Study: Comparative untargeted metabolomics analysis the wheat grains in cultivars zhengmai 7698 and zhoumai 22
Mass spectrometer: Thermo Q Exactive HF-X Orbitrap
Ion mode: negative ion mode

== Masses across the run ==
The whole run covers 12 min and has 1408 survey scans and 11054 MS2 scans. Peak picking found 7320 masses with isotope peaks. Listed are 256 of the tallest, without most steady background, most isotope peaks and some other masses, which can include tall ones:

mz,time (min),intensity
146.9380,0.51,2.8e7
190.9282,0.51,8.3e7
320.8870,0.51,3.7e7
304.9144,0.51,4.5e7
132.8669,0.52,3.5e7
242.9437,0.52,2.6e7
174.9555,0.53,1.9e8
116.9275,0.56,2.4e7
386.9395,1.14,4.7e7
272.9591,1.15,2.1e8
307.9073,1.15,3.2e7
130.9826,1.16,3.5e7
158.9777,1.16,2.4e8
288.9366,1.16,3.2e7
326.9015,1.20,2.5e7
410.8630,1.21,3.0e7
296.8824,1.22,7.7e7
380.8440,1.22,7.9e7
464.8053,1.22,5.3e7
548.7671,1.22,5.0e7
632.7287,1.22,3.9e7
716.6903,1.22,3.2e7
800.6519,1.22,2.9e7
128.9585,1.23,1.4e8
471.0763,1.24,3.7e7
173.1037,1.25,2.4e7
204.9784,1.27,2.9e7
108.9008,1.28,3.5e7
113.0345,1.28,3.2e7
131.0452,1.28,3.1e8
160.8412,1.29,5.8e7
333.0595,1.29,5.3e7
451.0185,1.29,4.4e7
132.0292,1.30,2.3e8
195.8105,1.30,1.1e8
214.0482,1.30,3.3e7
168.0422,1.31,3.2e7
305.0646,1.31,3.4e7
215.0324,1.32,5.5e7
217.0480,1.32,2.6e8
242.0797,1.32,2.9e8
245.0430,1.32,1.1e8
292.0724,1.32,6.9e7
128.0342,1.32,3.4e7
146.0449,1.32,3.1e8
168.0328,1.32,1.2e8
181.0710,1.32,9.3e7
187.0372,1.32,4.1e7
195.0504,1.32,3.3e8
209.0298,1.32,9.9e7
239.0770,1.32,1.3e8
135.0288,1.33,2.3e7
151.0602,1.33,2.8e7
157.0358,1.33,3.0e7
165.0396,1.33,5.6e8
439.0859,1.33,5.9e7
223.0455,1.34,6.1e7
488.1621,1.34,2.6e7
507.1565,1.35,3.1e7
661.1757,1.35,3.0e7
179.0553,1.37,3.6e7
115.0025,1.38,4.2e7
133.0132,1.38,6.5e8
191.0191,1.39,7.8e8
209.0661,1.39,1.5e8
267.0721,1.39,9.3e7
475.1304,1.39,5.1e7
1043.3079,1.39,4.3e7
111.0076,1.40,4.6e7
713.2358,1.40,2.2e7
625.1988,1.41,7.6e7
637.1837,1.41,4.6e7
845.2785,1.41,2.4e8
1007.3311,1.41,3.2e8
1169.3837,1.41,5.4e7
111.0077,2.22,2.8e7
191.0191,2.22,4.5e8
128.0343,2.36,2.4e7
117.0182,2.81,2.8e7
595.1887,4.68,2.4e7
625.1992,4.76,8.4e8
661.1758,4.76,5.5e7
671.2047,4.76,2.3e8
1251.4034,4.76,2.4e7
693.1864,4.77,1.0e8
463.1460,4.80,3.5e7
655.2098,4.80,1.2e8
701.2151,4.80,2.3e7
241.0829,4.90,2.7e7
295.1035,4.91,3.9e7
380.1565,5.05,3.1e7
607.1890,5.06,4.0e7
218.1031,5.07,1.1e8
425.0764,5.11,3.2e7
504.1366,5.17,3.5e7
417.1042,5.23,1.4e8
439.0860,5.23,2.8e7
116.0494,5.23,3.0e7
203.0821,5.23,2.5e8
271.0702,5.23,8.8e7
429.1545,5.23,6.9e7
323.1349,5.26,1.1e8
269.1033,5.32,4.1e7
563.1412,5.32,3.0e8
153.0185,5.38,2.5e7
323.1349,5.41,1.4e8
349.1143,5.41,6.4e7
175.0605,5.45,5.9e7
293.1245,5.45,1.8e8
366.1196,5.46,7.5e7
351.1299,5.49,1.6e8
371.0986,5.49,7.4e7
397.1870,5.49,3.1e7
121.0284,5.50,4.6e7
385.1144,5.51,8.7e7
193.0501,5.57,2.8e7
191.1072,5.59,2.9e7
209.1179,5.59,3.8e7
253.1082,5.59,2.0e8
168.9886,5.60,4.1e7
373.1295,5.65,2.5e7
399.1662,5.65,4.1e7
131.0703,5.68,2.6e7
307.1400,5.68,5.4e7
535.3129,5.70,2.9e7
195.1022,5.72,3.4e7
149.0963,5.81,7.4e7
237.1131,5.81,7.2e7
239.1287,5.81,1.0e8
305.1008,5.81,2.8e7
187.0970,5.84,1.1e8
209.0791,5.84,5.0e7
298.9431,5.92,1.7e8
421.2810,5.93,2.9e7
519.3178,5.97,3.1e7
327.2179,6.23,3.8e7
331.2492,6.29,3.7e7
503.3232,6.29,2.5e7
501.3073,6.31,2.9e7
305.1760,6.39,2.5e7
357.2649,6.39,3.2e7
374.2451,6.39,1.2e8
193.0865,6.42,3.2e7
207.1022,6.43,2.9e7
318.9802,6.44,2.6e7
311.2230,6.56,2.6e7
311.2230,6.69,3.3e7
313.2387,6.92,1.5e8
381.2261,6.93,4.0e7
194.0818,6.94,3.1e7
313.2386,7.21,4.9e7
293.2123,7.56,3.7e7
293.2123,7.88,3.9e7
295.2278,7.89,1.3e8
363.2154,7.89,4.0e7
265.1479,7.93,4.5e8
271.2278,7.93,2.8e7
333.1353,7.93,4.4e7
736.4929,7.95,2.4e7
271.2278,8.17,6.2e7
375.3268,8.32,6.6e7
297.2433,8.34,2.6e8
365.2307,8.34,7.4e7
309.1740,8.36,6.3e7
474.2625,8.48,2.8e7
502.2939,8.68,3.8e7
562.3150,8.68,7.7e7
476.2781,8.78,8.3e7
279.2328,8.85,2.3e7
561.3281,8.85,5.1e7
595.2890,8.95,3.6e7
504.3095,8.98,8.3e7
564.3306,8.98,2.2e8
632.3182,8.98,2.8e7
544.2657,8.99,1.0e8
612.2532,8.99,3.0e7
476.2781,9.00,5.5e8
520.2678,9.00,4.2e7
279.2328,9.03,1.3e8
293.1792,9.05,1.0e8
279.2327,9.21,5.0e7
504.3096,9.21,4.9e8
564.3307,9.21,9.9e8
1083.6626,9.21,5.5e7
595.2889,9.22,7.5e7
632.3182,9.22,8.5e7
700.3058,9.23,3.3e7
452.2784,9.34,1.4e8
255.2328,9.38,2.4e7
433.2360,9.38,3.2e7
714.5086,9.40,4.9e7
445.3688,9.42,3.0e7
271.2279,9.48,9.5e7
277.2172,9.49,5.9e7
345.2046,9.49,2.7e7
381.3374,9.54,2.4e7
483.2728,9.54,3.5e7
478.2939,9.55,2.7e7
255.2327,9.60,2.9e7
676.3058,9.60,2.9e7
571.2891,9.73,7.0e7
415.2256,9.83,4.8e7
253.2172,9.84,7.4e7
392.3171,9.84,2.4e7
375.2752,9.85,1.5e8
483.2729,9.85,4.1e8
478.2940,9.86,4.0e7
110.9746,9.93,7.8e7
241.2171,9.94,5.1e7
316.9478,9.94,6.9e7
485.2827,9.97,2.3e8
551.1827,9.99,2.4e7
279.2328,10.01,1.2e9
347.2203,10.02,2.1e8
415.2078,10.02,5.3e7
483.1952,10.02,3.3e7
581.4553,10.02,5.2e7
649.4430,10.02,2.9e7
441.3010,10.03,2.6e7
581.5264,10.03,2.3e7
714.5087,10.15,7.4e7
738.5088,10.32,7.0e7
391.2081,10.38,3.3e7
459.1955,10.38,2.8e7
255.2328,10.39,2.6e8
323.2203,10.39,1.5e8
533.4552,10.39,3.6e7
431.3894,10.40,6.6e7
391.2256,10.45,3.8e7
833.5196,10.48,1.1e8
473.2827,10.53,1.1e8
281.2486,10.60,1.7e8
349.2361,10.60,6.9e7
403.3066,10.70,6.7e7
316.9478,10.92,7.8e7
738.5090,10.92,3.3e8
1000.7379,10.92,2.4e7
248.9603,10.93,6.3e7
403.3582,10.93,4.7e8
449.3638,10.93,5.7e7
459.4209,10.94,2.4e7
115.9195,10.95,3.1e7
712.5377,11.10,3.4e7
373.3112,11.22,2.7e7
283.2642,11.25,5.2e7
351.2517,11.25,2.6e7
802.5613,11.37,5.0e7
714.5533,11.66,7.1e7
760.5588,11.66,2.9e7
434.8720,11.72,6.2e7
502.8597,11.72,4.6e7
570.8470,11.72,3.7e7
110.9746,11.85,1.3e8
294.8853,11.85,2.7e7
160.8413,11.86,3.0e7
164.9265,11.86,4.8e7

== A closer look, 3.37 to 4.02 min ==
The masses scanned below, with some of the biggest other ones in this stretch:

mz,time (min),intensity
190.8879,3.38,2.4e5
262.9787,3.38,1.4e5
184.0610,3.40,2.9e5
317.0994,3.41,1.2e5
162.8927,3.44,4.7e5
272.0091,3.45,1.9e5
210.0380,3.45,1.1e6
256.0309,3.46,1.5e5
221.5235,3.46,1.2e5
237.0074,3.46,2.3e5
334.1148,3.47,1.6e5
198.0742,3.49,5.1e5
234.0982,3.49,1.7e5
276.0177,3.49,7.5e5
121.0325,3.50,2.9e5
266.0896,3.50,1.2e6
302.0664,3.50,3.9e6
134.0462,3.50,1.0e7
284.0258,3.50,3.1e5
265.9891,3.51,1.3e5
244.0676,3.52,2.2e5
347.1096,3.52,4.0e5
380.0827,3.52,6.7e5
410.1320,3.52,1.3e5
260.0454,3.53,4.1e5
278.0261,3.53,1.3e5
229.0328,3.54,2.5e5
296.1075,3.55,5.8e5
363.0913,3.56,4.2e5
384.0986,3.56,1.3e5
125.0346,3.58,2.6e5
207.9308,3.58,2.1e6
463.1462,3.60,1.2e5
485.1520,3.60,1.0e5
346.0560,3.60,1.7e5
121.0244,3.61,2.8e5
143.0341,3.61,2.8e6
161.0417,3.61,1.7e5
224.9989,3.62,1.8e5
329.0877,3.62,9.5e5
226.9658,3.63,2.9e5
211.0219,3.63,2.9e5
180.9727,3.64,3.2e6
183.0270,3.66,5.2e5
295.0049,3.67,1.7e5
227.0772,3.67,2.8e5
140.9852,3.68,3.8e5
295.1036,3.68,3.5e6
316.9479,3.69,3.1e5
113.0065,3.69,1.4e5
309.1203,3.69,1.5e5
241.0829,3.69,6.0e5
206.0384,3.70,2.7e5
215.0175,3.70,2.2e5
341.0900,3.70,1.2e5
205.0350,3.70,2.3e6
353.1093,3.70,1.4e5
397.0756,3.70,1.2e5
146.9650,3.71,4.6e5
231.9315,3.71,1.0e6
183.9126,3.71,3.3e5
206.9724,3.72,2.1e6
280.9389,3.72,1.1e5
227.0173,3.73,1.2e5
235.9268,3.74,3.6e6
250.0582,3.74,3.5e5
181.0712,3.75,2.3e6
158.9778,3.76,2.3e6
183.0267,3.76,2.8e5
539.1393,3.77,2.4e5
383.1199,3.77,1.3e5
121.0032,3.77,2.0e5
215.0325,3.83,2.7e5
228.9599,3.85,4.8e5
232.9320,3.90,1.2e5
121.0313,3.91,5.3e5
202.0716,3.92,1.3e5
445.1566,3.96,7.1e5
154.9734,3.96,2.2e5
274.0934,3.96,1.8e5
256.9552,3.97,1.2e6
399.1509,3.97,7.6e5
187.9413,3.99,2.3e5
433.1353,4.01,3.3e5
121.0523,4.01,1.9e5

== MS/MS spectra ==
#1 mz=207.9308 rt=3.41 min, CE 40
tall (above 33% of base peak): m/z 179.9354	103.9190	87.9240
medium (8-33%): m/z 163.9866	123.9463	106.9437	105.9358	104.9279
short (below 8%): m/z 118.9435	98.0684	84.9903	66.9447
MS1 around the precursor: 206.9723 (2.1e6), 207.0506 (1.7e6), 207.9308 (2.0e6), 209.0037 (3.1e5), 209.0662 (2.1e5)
Reads as inorganic or metal-containing ion.

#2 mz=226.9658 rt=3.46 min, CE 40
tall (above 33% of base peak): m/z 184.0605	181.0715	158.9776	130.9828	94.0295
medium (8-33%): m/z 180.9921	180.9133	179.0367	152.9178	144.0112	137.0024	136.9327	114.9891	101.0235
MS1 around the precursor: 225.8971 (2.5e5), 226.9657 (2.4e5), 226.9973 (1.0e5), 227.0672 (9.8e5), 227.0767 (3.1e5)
Reads as inorganic or metal-containing ion. This scan alone may not settle the call. The spectrum may be mixed.

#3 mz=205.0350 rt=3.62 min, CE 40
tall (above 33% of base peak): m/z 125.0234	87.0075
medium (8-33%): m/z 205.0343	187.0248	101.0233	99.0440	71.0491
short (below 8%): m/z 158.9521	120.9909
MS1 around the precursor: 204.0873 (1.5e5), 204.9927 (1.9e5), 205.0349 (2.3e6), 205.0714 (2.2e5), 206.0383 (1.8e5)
Level 2: 2-methylcitrate | C7H10O7 | [M-H]- | C(C)(C(=O)O)C(O)(CC(=O)O)C(=O)O.
Peak formulas, by exact mass:
71.0491 C4H7O-
87.0075 C3H3O3-
99.0440 C5H7O2-
101.0233 C4H5O3-
125.0234 C6H5O3- loss of CH4O4
205.0343 C7H9O7- precursor

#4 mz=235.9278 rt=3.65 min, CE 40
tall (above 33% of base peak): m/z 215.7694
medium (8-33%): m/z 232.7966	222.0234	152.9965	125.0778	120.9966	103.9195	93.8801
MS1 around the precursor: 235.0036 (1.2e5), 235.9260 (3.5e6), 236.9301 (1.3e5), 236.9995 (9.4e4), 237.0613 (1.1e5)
Reads as inorganic or metal-containing ion.

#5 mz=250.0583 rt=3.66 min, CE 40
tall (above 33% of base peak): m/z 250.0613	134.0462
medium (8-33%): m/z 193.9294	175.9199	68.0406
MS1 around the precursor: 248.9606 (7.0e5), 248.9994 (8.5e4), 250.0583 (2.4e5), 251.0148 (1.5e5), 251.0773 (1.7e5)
Ion formula probably C9H8N5O4-. This scan alone may not settle the call.
Structure candidates for C9H9N5O4 [M-H]-, most likely first:
2-(9H-purin-6-ylamino)butanedioic acid, O=C(O)CC(Nc1ncnc2[nH]cnc12)C(=O)O (22%)
2-(6-aminopurin-9-yl)butanedioic acid, Nc1ncnc2c1ncn2C(CC(=O)O)C(=O)O (7%)
none of these (71%)
Peak formulas, by exact mass:
134.0462 C5H4N5-

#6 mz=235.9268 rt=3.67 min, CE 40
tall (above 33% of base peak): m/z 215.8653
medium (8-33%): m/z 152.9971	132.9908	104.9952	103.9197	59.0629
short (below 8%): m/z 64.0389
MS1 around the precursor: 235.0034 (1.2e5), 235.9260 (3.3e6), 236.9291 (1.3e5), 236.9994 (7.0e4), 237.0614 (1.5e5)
Reads as inorganic or metal-containing ion. This scan alone may not settle the call.

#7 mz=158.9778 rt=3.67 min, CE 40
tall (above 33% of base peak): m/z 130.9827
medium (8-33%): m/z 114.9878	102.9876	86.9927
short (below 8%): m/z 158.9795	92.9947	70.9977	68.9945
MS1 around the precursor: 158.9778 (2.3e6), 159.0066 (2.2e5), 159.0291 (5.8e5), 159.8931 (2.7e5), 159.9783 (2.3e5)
Reads as magnesium adduct ion (MgC3H3O6-).

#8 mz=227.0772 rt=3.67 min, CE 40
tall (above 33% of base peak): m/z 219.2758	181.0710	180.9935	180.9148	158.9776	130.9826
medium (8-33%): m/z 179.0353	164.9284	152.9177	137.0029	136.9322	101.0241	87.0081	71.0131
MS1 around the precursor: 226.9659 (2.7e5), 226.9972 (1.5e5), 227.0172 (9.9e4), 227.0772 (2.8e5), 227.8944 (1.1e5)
Reads as metal adduct ion. The spectrum may be mixed.

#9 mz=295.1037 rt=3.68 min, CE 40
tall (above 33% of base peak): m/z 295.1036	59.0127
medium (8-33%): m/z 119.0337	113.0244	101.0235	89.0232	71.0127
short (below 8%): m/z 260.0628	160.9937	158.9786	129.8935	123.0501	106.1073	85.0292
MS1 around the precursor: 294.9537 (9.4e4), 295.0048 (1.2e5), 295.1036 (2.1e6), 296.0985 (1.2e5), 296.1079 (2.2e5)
Not annotated.

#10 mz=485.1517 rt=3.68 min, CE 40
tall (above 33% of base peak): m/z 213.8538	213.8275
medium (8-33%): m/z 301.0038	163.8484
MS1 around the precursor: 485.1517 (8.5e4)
Ion formula probably C18H29O15-. Much of the strong signal is not assigned to this ion.

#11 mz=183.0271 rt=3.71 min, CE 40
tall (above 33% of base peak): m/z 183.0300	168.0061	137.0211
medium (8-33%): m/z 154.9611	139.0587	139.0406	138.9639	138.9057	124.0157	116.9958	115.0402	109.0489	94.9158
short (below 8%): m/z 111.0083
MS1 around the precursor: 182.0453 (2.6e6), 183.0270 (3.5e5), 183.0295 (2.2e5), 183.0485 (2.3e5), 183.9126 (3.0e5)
Ion formula probably C8H7O5-. The spectrum may be mixed.

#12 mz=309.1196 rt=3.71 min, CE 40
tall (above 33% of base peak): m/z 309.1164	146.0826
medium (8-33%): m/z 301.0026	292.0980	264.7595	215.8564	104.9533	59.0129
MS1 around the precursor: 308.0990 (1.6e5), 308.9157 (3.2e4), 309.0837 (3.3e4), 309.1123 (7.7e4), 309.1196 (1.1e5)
Ion formula probably C12H21O9-. This scan alone may not settle the call. Much of the strong signal is not assigned to this ion. The spectrum may be mixed.

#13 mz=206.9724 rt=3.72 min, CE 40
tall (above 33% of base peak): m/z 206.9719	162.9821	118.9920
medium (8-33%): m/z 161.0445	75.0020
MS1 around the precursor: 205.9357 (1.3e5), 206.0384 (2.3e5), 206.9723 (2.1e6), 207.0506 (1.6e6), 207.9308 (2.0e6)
Mass differences fit CO2 to 162.9821.

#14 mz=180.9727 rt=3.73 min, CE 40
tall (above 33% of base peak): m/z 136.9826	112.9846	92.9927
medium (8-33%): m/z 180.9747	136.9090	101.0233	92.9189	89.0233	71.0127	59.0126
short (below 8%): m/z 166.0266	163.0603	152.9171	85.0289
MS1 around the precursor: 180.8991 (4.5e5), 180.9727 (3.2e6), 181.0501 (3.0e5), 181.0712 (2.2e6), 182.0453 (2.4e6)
Reads as inorganic or metal-containing ion. The spectrum may be mixed.

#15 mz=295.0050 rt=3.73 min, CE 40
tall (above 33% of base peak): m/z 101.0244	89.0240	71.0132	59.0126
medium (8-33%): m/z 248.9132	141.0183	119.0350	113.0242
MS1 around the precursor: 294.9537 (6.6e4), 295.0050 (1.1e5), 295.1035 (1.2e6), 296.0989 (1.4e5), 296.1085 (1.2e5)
Not annotated. The spectrum may be mixed.

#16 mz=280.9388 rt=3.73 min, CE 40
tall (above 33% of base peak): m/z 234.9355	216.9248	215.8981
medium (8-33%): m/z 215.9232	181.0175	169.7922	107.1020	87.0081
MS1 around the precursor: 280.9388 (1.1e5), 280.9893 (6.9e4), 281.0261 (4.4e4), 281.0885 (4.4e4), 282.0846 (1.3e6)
Reads as inorganic or metal-containing ion. This scan alone may not settle the call. The spectrum may be mixed.

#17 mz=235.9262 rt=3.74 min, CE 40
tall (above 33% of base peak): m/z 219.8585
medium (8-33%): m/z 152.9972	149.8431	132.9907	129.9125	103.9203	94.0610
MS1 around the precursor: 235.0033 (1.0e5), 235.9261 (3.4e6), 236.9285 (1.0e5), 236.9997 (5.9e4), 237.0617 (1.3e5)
Reads as inorganic or metal-containing ion.

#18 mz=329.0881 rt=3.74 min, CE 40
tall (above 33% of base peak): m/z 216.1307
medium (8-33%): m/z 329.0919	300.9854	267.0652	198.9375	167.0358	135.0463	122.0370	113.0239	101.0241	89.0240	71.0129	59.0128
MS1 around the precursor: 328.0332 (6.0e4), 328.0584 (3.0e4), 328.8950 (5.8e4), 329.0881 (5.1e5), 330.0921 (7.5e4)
Ion formula probably C14H17O9-.

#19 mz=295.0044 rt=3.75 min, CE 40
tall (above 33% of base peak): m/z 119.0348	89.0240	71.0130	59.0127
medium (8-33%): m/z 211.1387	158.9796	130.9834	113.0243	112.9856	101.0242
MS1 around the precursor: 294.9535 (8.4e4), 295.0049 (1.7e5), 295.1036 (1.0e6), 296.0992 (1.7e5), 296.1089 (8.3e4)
Unknown. The spectrum may be mixed.

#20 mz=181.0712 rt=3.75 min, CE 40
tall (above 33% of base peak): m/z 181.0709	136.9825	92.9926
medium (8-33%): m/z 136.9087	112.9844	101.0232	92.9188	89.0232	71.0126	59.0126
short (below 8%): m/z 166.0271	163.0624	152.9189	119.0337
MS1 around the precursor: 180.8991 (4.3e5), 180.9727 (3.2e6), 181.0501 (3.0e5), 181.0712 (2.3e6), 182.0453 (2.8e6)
Ion formula C6H13O6-; adduct and structure open. This scan alone may not settle the call. Much of the strong signal is not assigned to this ion. The spectrum may be mixed.

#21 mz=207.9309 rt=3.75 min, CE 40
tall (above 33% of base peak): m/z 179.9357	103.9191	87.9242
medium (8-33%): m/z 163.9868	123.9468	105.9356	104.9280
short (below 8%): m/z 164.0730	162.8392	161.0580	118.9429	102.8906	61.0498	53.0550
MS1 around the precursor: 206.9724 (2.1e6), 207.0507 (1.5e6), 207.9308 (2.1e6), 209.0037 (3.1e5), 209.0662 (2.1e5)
Reads as inorganic or metal-containing ion.

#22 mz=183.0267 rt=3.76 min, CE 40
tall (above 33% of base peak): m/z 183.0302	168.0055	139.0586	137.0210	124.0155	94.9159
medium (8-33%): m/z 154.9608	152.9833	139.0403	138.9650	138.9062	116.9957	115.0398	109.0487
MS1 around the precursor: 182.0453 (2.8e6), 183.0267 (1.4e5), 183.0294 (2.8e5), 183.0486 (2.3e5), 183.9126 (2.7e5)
Mass differences fit CH2O2 to 137.0210. The spectrum may be mixed.

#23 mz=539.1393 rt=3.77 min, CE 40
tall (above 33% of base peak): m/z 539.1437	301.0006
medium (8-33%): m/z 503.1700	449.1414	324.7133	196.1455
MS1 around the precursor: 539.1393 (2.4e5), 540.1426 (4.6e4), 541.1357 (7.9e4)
Ion formula probably C18H32ClO16-. This ion alone may not settle the call.

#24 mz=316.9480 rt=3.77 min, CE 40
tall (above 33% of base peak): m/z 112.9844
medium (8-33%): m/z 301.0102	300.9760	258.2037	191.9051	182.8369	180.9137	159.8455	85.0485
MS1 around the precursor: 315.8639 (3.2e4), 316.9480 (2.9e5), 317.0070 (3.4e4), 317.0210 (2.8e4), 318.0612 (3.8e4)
Reads as inorganic or metal-containing ion.

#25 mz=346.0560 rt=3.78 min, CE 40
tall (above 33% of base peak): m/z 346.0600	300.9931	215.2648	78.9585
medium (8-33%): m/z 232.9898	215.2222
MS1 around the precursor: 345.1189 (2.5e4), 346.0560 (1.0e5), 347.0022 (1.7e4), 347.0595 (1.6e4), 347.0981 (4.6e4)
Ion C10H13N5O7P-, likely [M-H]- of C10H14N5O7P; structure open. Much of the strong signal is not assigned to this ion.

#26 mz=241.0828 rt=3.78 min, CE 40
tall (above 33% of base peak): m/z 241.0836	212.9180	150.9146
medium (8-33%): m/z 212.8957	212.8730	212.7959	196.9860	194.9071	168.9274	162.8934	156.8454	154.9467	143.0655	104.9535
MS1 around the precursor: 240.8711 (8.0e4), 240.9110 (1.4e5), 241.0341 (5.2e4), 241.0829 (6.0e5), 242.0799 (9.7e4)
Reads as inorganic or metal-containing ion.

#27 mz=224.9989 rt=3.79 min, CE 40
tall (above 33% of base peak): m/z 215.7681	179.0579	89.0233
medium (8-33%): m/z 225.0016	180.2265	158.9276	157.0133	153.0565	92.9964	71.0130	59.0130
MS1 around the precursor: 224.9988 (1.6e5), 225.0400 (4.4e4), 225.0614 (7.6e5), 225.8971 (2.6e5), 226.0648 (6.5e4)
Not annotated. The spectrum may be mixed.

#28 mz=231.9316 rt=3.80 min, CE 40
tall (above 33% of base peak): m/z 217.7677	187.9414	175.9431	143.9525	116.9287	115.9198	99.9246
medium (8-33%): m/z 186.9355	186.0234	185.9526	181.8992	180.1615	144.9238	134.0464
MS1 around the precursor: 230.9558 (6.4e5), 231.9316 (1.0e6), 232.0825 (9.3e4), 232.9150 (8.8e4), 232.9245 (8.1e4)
Reads as inorganic or metal-containing ion.

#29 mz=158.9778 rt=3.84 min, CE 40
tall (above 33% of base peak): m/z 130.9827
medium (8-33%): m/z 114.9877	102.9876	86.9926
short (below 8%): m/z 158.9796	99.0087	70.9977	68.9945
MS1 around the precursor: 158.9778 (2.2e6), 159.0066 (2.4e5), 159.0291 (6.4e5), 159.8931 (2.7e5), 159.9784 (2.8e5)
Reads as magnesium adduct ion (MgC3H3O6-).

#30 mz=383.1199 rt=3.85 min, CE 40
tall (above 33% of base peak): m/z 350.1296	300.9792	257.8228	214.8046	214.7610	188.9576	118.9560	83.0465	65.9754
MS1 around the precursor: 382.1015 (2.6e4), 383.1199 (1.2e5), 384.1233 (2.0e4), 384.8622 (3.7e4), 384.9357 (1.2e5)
Ion formula probably C14H23O12-. This ion alone may not settle the call. Much of the strong signal is not assigned to this ion.

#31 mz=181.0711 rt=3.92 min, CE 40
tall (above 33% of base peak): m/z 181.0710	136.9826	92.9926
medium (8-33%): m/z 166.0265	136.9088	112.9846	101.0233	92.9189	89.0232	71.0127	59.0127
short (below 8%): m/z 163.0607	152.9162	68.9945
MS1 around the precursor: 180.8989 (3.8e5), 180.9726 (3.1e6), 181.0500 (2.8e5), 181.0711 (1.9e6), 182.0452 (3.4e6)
Ion formula C6H13O6-; adduct and structure open. This scan alone may not settle the call. Much of the strong signal is not assigned to this ion. The spectrum may be mixed.

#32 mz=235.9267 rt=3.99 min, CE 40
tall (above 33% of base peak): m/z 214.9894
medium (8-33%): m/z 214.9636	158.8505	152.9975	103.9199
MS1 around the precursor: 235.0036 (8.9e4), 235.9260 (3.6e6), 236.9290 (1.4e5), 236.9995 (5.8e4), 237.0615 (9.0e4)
Reads as inorganic or metal-containing ion. This scan alone may not settle the call.

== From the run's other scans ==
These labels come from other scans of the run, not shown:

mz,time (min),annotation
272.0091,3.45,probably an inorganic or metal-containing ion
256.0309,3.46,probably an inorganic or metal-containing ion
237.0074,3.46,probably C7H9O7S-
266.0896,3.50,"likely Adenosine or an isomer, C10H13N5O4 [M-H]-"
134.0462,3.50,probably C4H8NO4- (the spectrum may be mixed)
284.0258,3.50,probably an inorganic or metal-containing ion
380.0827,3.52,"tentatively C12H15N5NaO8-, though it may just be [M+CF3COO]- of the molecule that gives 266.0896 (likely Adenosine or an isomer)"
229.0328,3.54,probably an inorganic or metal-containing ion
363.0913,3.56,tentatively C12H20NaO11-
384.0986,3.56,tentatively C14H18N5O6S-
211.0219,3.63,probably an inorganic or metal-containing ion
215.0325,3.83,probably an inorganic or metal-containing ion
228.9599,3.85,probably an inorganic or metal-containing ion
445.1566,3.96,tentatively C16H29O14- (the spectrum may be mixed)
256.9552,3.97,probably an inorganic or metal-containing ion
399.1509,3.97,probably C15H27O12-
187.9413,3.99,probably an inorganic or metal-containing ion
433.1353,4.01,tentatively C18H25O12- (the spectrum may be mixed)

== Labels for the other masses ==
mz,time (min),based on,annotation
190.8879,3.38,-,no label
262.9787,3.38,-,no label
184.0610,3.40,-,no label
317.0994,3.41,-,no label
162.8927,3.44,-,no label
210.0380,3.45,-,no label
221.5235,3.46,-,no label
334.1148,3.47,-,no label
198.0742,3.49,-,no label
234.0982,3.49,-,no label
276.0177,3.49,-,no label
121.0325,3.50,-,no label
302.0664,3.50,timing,probably [M+Cl]- of the molecule that gives 266.0896 (likely Adenosine or an isomer)
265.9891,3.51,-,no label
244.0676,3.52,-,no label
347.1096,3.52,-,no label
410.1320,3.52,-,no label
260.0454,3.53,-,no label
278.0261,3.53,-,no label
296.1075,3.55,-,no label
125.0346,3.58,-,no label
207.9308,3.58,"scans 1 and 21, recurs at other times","probably an inorganic or metal-containing ion (perhaps background, or a peak's tail)"
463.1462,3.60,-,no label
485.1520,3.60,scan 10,tentatively C18H29O15- (the spectrum may be mixed)
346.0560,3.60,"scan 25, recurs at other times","probably C10H14N5O7P [M-H]- (the spectrum may be mixed) (perhaps background, or a peak's tail)"
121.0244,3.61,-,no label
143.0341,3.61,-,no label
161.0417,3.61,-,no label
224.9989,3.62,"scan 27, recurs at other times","no label (perhaps background, or a peak's tail)"
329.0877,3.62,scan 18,tentatively C14H17O9-
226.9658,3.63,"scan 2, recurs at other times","probably an inorganic or metal-containing ion (perhaps background, or a peak's tail)"
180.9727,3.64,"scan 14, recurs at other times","probably an inorganic or metal-containing ion (perhaps background, or a peak's tail)"
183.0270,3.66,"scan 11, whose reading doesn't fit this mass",no label
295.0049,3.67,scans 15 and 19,no label
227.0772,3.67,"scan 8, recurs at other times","probably a metal adduct ion (perhaps background, or a peak's tail)"
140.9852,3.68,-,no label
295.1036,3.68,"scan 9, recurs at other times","no label (perhaps background, or a peak's tail)"
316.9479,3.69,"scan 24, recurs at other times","probably an inorganic or metal-containing ion (perhaps background, or a peak's tail)"
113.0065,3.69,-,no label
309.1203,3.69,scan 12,tentatively C12H21O9- (the spectrum may be mixed)
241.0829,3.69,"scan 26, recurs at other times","probably an inorganic or metal-containing ion (perhaps background, or a peak's tail)"
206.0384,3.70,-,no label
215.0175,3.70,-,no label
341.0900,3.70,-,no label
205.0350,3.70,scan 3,"putatively 2-methylcitrate, C7H10O7 [M-H]-"
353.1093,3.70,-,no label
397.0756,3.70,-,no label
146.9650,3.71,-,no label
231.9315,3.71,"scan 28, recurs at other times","probably an inorganic or metal-containing ion (perhaps background, or a peak's tail)"
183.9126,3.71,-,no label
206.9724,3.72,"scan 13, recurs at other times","no label (perhaps background, or a peak's tail)"
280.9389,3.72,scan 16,probably an inorganic or metal-containing ion
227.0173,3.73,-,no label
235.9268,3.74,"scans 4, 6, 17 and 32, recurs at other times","probably an inorganic or metal-containing ion (perhaps background, or a peak's tail)"
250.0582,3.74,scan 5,tentatively C9H8N5O4-
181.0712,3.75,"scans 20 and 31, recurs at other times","probably C6H13O6- (the spectrum may be mixed) (perhaps background, or a peak's tail)"
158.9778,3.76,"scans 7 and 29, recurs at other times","probably a magnesium adduct ion (perhaps background, or a peak's tail)"
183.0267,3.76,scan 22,no label
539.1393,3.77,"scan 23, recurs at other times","tentatively C18H32ClO16- (perhaps background, or a peak's tail)"
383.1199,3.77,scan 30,tentatively C14H23O12- (the spectrum may be mixed)
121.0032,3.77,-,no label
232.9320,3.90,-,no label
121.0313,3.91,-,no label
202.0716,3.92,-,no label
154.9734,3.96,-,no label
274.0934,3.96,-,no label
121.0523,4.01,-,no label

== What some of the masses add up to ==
- At 3.50 min, 2 masses probably come from one molecule, likely Adenosine or an isomer (C10H13N5O4): 266.0896 [M-H]- and 302.0664 [M+Cl]-.